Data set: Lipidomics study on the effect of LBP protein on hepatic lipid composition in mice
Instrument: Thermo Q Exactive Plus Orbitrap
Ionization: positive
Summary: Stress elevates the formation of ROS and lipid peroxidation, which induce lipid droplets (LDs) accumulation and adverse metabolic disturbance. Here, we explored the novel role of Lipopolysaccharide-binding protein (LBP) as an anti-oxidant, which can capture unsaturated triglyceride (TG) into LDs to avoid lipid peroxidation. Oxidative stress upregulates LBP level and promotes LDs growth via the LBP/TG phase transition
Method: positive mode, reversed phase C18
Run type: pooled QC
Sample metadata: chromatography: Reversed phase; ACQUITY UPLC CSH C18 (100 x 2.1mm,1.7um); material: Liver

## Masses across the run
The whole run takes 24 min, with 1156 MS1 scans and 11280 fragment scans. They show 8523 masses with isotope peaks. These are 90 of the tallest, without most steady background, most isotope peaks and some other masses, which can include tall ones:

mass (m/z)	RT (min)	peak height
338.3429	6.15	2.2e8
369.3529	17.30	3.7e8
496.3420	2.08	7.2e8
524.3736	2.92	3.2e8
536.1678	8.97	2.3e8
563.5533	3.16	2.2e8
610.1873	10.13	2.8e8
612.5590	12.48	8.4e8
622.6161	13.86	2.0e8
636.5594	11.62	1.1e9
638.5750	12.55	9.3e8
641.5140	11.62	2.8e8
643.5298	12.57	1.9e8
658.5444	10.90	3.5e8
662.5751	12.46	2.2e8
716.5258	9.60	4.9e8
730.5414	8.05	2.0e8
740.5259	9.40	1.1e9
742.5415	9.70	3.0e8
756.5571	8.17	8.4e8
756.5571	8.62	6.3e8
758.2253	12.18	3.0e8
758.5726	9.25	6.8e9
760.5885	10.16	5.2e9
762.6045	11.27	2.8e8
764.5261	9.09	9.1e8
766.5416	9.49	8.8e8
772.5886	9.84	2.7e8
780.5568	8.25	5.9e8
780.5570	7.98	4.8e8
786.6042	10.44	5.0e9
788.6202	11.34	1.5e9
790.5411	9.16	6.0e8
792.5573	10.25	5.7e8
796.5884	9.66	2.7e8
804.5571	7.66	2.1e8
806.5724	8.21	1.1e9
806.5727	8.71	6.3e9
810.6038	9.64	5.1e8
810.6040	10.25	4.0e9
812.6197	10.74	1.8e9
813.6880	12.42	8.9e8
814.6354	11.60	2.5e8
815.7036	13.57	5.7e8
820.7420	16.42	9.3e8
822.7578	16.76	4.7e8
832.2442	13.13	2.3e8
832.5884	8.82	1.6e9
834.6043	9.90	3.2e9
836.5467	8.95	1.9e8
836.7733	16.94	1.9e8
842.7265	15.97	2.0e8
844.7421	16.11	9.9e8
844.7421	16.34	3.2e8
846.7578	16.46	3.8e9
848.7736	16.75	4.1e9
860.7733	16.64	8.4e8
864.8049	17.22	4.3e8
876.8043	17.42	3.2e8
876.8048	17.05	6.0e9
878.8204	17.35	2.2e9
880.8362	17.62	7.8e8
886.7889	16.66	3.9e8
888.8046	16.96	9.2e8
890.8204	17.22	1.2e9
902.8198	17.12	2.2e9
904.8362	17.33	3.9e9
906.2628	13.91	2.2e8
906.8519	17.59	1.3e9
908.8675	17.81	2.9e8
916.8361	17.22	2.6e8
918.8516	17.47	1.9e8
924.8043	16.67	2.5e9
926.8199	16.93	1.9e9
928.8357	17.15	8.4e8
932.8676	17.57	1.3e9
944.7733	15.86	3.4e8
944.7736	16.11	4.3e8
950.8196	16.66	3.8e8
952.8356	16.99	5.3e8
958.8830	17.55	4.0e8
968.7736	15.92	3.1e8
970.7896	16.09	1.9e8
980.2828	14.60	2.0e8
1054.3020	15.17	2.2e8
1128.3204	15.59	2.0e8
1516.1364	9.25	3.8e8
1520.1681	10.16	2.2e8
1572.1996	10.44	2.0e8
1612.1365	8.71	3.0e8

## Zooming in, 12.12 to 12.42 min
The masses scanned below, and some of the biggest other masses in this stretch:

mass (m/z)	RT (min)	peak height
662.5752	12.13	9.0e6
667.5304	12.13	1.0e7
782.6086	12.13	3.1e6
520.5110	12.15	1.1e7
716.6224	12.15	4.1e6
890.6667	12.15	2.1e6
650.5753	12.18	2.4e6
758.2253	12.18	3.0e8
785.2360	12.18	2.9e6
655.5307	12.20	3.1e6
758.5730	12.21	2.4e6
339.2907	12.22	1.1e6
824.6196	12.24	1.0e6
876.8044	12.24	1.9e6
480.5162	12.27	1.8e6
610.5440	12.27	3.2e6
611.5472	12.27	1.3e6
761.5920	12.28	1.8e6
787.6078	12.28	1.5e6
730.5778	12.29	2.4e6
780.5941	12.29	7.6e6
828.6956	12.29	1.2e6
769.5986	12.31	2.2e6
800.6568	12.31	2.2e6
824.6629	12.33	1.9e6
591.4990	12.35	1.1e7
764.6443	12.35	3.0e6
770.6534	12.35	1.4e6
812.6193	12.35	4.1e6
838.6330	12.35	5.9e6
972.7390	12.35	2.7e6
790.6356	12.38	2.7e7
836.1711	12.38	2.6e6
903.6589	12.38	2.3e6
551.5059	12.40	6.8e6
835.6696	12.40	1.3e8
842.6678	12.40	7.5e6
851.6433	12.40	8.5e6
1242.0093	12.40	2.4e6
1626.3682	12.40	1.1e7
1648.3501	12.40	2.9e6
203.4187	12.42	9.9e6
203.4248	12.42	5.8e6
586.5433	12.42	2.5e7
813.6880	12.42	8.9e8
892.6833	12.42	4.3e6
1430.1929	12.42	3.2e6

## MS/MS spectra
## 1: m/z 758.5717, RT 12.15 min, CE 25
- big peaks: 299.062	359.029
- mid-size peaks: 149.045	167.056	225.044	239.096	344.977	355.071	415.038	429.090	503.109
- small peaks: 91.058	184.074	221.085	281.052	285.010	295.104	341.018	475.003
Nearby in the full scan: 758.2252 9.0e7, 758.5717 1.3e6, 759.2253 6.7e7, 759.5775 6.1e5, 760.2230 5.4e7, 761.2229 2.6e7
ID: Best ion formula, uncertain: C42H81NO8P+. This scan alone may not settle the call. The spectrum may be mixed.

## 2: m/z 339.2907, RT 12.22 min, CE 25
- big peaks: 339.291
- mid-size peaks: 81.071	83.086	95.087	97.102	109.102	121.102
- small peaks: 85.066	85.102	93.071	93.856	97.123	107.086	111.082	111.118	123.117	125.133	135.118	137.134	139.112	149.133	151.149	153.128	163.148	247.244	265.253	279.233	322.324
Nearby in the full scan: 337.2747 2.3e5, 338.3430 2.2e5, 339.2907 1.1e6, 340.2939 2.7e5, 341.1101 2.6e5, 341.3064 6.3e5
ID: Ion formula C21H39O3+; adduct and structure open. May be an in-source fragment.
Peak assignments: 81.071 C6H9+; 83.086 C6H11+; 85.066 C5H9O+; 85.102 C6H13+; 93.071 C7H9+; 95.087 C7H11+; 97.102 C7H13+; 107.086 C8H11+; 109.102 C8H13+; 111.082 C7H11O+; 111.118 C8H15+; 123.117 C9H15+; 125.133 C9H17+; 135.118 C10H15+; 137.134 C10H17+; 149.133 C11H17+; 151.149 C11H19+; 153.128 C10H17O+; 247.244 C18H31+ loss of C3H8O3; 279.233 C18H31O2+ loss of C3H8O; 339.291 C21H39O3+ (precursor)

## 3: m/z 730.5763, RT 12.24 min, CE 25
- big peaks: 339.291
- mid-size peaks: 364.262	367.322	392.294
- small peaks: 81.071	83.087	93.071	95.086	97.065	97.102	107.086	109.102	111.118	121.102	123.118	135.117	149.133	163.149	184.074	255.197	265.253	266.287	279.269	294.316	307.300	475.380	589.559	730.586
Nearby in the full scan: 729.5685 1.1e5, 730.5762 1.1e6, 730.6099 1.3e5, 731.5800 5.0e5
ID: Ion formula C41H81NO7P+; adduct and structure open.

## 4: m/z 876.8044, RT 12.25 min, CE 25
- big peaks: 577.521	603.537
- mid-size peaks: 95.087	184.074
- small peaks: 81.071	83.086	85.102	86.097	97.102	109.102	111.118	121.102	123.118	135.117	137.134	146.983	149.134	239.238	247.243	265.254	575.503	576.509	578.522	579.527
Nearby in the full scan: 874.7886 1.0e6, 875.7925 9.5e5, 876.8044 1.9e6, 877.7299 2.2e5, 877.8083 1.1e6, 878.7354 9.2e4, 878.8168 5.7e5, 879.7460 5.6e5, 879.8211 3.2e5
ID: Lipid: TG 52:2 (C55H102O6, [M+NH4]+).
Peak assignments: 81.071 C6H9+; 83.086 C6H11+; 95.087 C7H11+; 97.102 C7H13+; 109.102 C8H13+; 135.117 C10H15+; 603.537 C39H71O4+

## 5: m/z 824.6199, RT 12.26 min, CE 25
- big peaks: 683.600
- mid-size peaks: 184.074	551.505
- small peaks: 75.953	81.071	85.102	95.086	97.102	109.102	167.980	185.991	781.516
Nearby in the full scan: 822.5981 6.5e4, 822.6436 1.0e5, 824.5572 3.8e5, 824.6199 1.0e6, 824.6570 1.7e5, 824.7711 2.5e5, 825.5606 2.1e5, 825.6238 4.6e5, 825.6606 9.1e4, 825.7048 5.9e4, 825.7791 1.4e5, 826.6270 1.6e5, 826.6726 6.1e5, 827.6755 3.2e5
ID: Ion formula C47H87NO8P+; adduct and structure open. Likely class: Glycerophospholipids.
Peak assignments: 81.071 C6H9+; 95.086 C7H11+; 184.074 C5H15NO4P+; 683.600 C45H79O4+

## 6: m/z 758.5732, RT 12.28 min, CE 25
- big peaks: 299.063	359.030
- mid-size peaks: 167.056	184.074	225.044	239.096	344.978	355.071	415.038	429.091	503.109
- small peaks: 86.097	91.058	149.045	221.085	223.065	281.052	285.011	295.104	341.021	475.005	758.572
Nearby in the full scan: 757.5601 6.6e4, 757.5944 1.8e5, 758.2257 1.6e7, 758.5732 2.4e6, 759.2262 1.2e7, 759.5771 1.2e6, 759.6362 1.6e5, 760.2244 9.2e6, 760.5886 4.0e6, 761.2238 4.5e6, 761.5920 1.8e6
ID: Ion formula C42H81NO8P+; adduct and structure open. The spectrum may be mixed.

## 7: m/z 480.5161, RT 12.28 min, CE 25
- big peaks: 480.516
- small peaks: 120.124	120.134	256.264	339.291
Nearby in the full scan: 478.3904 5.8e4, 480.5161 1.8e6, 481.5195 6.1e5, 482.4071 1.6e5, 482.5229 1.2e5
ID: Ion formula C32H66NO+; adduct and structure open. This scan alone may not settle the call.

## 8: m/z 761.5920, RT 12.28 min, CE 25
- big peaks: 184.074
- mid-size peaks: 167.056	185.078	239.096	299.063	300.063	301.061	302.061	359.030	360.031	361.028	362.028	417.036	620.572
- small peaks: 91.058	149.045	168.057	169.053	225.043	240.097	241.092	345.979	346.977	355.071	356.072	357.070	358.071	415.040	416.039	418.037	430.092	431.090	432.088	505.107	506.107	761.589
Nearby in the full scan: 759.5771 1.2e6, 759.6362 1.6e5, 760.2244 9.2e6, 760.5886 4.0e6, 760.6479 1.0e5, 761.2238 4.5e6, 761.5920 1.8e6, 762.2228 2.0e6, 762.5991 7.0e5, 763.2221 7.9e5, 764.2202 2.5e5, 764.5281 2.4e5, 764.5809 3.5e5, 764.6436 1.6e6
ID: Ion formula C42H83NO8P+; adduct and structure open. The selected precursor is its M+1 isotope peak. The spectrum may be mixed.

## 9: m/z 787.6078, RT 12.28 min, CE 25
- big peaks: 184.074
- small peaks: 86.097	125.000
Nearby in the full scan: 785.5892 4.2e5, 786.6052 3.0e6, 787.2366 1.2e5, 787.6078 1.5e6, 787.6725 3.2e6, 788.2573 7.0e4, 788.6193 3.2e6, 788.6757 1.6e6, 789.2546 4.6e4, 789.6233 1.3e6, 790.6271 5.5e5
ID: Ion formula C44H85NO8P+; adduct and structure open. Likely class: Glycerophospholipids. The selected precursor is its M+1 isotope peak. The spectrum may be mixed.

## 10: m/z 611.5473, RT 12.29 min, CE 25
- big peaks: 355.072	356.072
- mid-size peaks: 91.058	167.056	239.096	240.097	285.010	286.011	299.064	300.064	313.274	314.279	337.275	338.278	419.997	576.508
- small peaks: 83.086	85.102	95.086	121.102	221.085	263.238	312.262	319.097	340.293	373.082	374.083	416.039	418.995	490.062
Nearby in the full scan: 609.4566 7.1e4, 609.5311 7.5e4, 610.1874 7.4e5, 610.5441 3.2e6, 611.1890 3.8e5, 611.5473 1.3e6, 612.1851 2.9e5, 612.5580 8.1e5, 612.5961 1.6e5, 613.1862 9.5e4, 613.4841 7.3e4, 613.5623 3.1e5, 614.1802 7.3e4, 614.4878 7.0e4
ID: Ion formula C37H72NO5+; adduct and structure open. The selected precursor is its M+1 isotope peak.

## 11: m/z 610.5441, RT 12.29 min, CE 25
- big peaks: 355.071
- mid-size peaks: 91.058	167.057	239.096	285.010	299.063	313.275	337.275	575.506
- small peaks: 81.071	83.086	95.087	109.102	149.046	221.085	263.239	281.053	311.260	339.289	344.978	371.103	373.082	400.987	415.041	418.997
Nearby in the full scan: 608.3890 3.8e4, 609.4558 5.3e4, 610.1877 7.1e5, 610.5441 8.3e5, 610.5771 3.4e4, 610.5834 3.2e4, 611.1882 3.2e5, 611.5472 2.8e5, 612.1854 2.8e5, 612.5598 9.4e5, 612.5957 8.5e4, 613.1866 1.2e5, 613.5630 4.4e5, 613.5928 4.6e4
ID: Ion formula C37H72NO5+; adduct and structure open. Some main peaks are unassigned, so the spectrum may be mixed.

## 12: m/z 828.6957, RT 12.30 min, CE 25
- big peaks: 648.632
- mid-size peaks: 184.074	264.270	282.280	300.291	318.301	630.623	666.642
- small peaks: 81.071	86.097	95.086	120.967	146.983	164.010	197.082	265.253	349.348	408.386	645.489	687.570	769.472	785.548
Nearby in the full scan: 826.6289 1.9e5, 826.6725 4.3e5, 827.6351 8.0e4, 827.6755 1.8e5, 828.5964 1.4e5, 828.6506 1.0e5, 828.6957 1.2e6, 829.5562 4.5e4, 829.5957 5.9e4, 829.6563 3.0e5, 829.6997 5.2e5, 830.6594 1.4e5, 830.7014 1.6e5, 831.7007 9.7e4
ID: [M+H]+ of HexCer 42:1;O3, C48H93NO9.
Peak assignments: 264.270 C18H34N+; 282.280 C18H36NO+; 630.623 C42H80NO2+; 648.632 C42H82NO3+; 666.642 C42H84NO4+

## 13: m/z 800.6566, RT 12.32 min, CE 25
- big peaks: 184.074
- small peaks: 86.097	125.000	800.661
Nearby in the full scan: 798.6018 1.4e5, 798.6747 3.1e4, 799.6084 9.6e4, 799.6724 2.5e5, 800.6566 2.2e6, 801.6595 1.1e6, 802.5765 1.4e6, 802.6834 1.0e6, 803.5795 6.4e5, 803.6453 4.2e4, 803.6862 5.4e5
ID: Probably PC O-38:2, C46H90NO7P, as [M+H]+.
Peak assignments: 184.074 C5H15NO4P+; 800.661 C46H91NO7P+ (precursor)

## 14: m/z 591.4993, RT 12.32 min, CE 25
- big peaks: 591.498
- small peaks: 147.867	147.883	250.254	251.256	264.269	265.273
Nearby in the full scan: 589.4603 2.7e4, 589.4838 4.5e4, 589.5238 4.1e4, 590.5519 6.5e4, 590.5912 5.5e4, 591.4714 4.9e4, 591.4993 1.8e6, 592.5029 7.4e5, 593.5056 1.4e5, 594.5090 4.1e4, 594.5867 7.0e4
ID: Ion formula C35H68NaO5+; adduct and structure open. This scan alone may not settle the call.

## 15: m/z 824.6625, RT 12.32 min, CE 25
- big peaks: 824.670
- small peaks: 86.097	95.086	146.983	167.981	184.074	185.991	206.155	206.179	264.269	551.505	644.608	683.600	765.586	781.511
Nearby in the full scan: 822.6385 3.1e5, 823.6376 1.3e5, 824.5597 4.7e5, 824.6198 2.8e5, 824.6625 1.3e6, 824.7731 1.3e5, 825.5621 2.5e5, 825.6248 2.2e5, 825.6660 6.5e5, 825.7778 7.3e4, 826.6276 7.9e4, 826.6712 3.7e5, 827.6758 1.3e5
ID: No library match. Formula: undetermined. Low-mass fragments fit 95.086 C7H11+, 86.097 C5H12N+.

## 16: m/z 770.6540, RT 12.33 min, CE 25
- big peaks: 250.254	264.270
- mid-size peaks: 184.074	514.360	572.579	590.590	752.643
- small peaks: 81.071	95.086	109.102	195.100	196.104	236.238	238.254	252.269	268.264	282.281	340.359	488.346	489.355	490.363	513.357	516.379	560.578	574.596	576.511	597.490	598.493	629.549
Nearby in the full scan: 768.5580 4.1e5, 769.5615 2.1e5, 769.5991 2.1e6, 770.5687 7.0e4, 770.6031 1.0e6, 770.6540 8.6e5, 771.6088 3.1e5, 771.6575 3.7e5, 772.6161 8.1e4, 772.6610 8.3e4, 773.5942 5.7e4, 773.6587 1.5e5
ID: Ion formula C45H88NO8+; adduct and structure open. The spectrum may be mixed.

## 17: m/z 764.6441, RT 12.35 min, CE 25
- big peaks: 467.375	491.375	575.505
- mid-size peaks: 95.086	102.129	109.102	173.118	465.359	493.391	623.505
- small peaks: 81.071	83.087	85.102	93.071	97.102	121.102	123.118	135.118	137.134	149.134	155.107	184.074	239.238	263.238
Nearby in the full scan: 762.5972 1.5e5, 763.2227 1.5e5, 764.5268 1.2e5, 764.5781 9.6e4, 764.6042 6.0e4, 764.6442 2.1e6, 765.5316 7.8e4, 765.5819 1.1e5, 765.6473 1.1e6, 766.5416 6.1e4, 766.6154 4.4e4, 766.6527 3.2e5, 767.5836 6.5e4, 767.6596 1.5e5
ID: Best ion formula, uncertain: C46H86NO7+. This scan alone may not settle the call.

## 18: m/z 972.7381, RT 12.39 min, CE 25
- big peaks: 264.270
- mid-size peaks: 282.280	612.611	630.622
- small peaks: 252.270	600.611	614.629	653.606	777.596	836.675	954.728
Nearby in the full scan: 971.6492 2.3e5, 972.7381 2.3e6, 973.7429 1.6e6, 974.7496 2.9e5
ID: Ion C54H102NO13+, likely [M+H]+ of C54H101NO13; structure open. Likely class: Sphingolipids.
Peak assignments: 252.270 C17H34N+; 264.270 C18H34N+; 282.280 C18H36NO+; 630.622 C42H80NO2+

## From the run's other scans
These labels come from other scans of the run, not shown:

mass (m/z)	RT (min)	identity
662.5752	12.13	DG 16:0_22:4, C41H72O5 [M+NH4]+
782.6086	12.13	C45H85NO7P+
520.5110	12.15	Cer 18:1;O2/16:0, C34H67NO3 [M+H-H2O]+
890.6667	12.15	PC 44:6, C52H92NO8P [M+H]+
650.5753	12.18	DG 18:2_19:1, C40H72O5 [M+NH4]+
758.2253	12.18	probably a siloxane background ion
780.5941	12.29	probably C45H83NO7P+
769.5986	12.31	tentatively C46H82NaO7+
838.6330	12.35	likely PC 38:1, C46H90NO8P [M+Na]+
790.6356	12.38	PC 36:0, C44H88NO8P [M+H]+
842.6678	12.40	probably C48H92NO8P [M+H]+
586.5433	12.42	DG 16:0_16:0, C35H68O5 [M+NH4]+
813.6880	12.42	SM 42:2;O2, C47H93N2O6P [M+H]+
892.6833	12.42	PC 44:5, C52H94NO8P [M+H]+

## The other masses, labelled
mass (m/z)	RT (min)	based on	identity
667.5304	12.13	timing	probably [M+Na]+ of the molecule that gives 662.5752 (DG 16:0_22:4)
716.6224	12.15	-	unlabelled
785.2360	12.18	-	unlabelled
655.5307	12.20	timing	probably [M+Na]+ of the molecule that gives 650.5753 (DG 18:2_19:1)
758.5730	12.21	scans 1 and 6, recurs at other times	tentatively C42H81NO8P+ (the spectrum may be mixed) (perhaps background, or a peak's tail)
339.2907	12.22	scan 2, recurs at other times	C21H39O3+ (perhaps background, or a peak's tail)
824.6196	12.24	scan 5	C47H87NO8P+
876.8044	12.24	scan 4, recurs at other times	TG 52:2, C55H102O6 [M+NH4]+ (perhaps background, or a peak's tail)
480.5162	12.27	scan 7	probably C32H66NO+
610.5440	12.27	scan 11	probably C37H72NO5+ (the spectrum may be mixed)
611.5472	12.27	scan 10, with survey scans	probably an isotope peak of 610.5440
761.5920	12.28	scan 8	perhaps an isotope peak of C42H83NO8P+
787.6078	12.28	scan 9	perhaps an isotope peak of C44H85NO8P+
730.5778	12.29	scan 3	probably C41H81NO7P+
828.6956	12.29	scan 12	HexCer 42:1;O3, C48H93NO9 [M+H]+
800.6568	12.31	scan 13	likely PC O-38:2, C46H90NO7P [M+H]+
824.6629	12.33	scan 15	unlabelled
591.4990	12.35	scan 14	probably C35H68NaO5+
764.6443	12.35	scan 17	tentatively C46H86NO7+
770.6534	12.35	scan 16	probably C45H88NO8+ (the spectrum may be mixed)
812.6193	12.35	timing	probably [M+Na]+ of the molecule that gives 790.6356 (PC 36:0)
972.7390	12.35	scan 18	probably C54H101NO13 [M+H]+
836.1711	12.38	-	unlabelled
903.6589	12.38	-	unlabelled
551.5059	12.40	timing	probably [M+H-H2O]+ of the molecule that gives 586.5433 (DG 16:0_16:0)
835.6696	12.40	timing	probably [M+Na]+ of the molecule that gives 813.6880 (SM 42:2;O2)
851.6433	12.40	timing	probably [M+K]+ of the molecule that gives 813.6880 (SM 42:2;O2)
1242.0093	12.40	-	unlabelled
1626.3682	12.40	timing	probably [2M+H]+ of the molecule that gives 813.6880 (SM 42:2;O2)
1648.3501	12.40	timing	probably [2M+Na]+ of the molecule that gives 813.6880 (SM 42:2;O2)
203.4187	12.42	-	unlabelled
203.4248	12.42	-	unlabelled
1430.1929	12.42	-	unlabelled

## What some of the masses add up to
- At 12.13 min, 2 masses probably come from one molecule, DG 16:0_22:4 (C41H72O5): 662.5752 [M+NH4]+ and 667.5304 [M+Na]+.
- At 12.18 min, 2 masses probably come from one molecule, DG 18:2_19:1 (C40H72O5): 650.5753 [M+NH4]+ and 655.5307 [M+Na]+.
- At 12.38 min, 2 masses probably come from one molecule, PC 36:0 (C44H88NO8P): 790.6356 [M+H]+ and 812.6193 [M+Na]+.
- At 12.42 min, 5 masses probably come from one molecule, SM 42:2;O2 (C47H93N2O6P): 813.6880 [M+H]+, 835.6696 [M+Na]+, 851.6433 [M+K]+, 1626.3682 [2M+H]+ and 1648.3501 [2M+Na]+.
- At 12.42 min, 2 masses probably come from one molecule, DG 16:0_16:0 (C35H68O5): 586.5433 [M+NH4]+ and 551.5059 [M+H-H2O]+.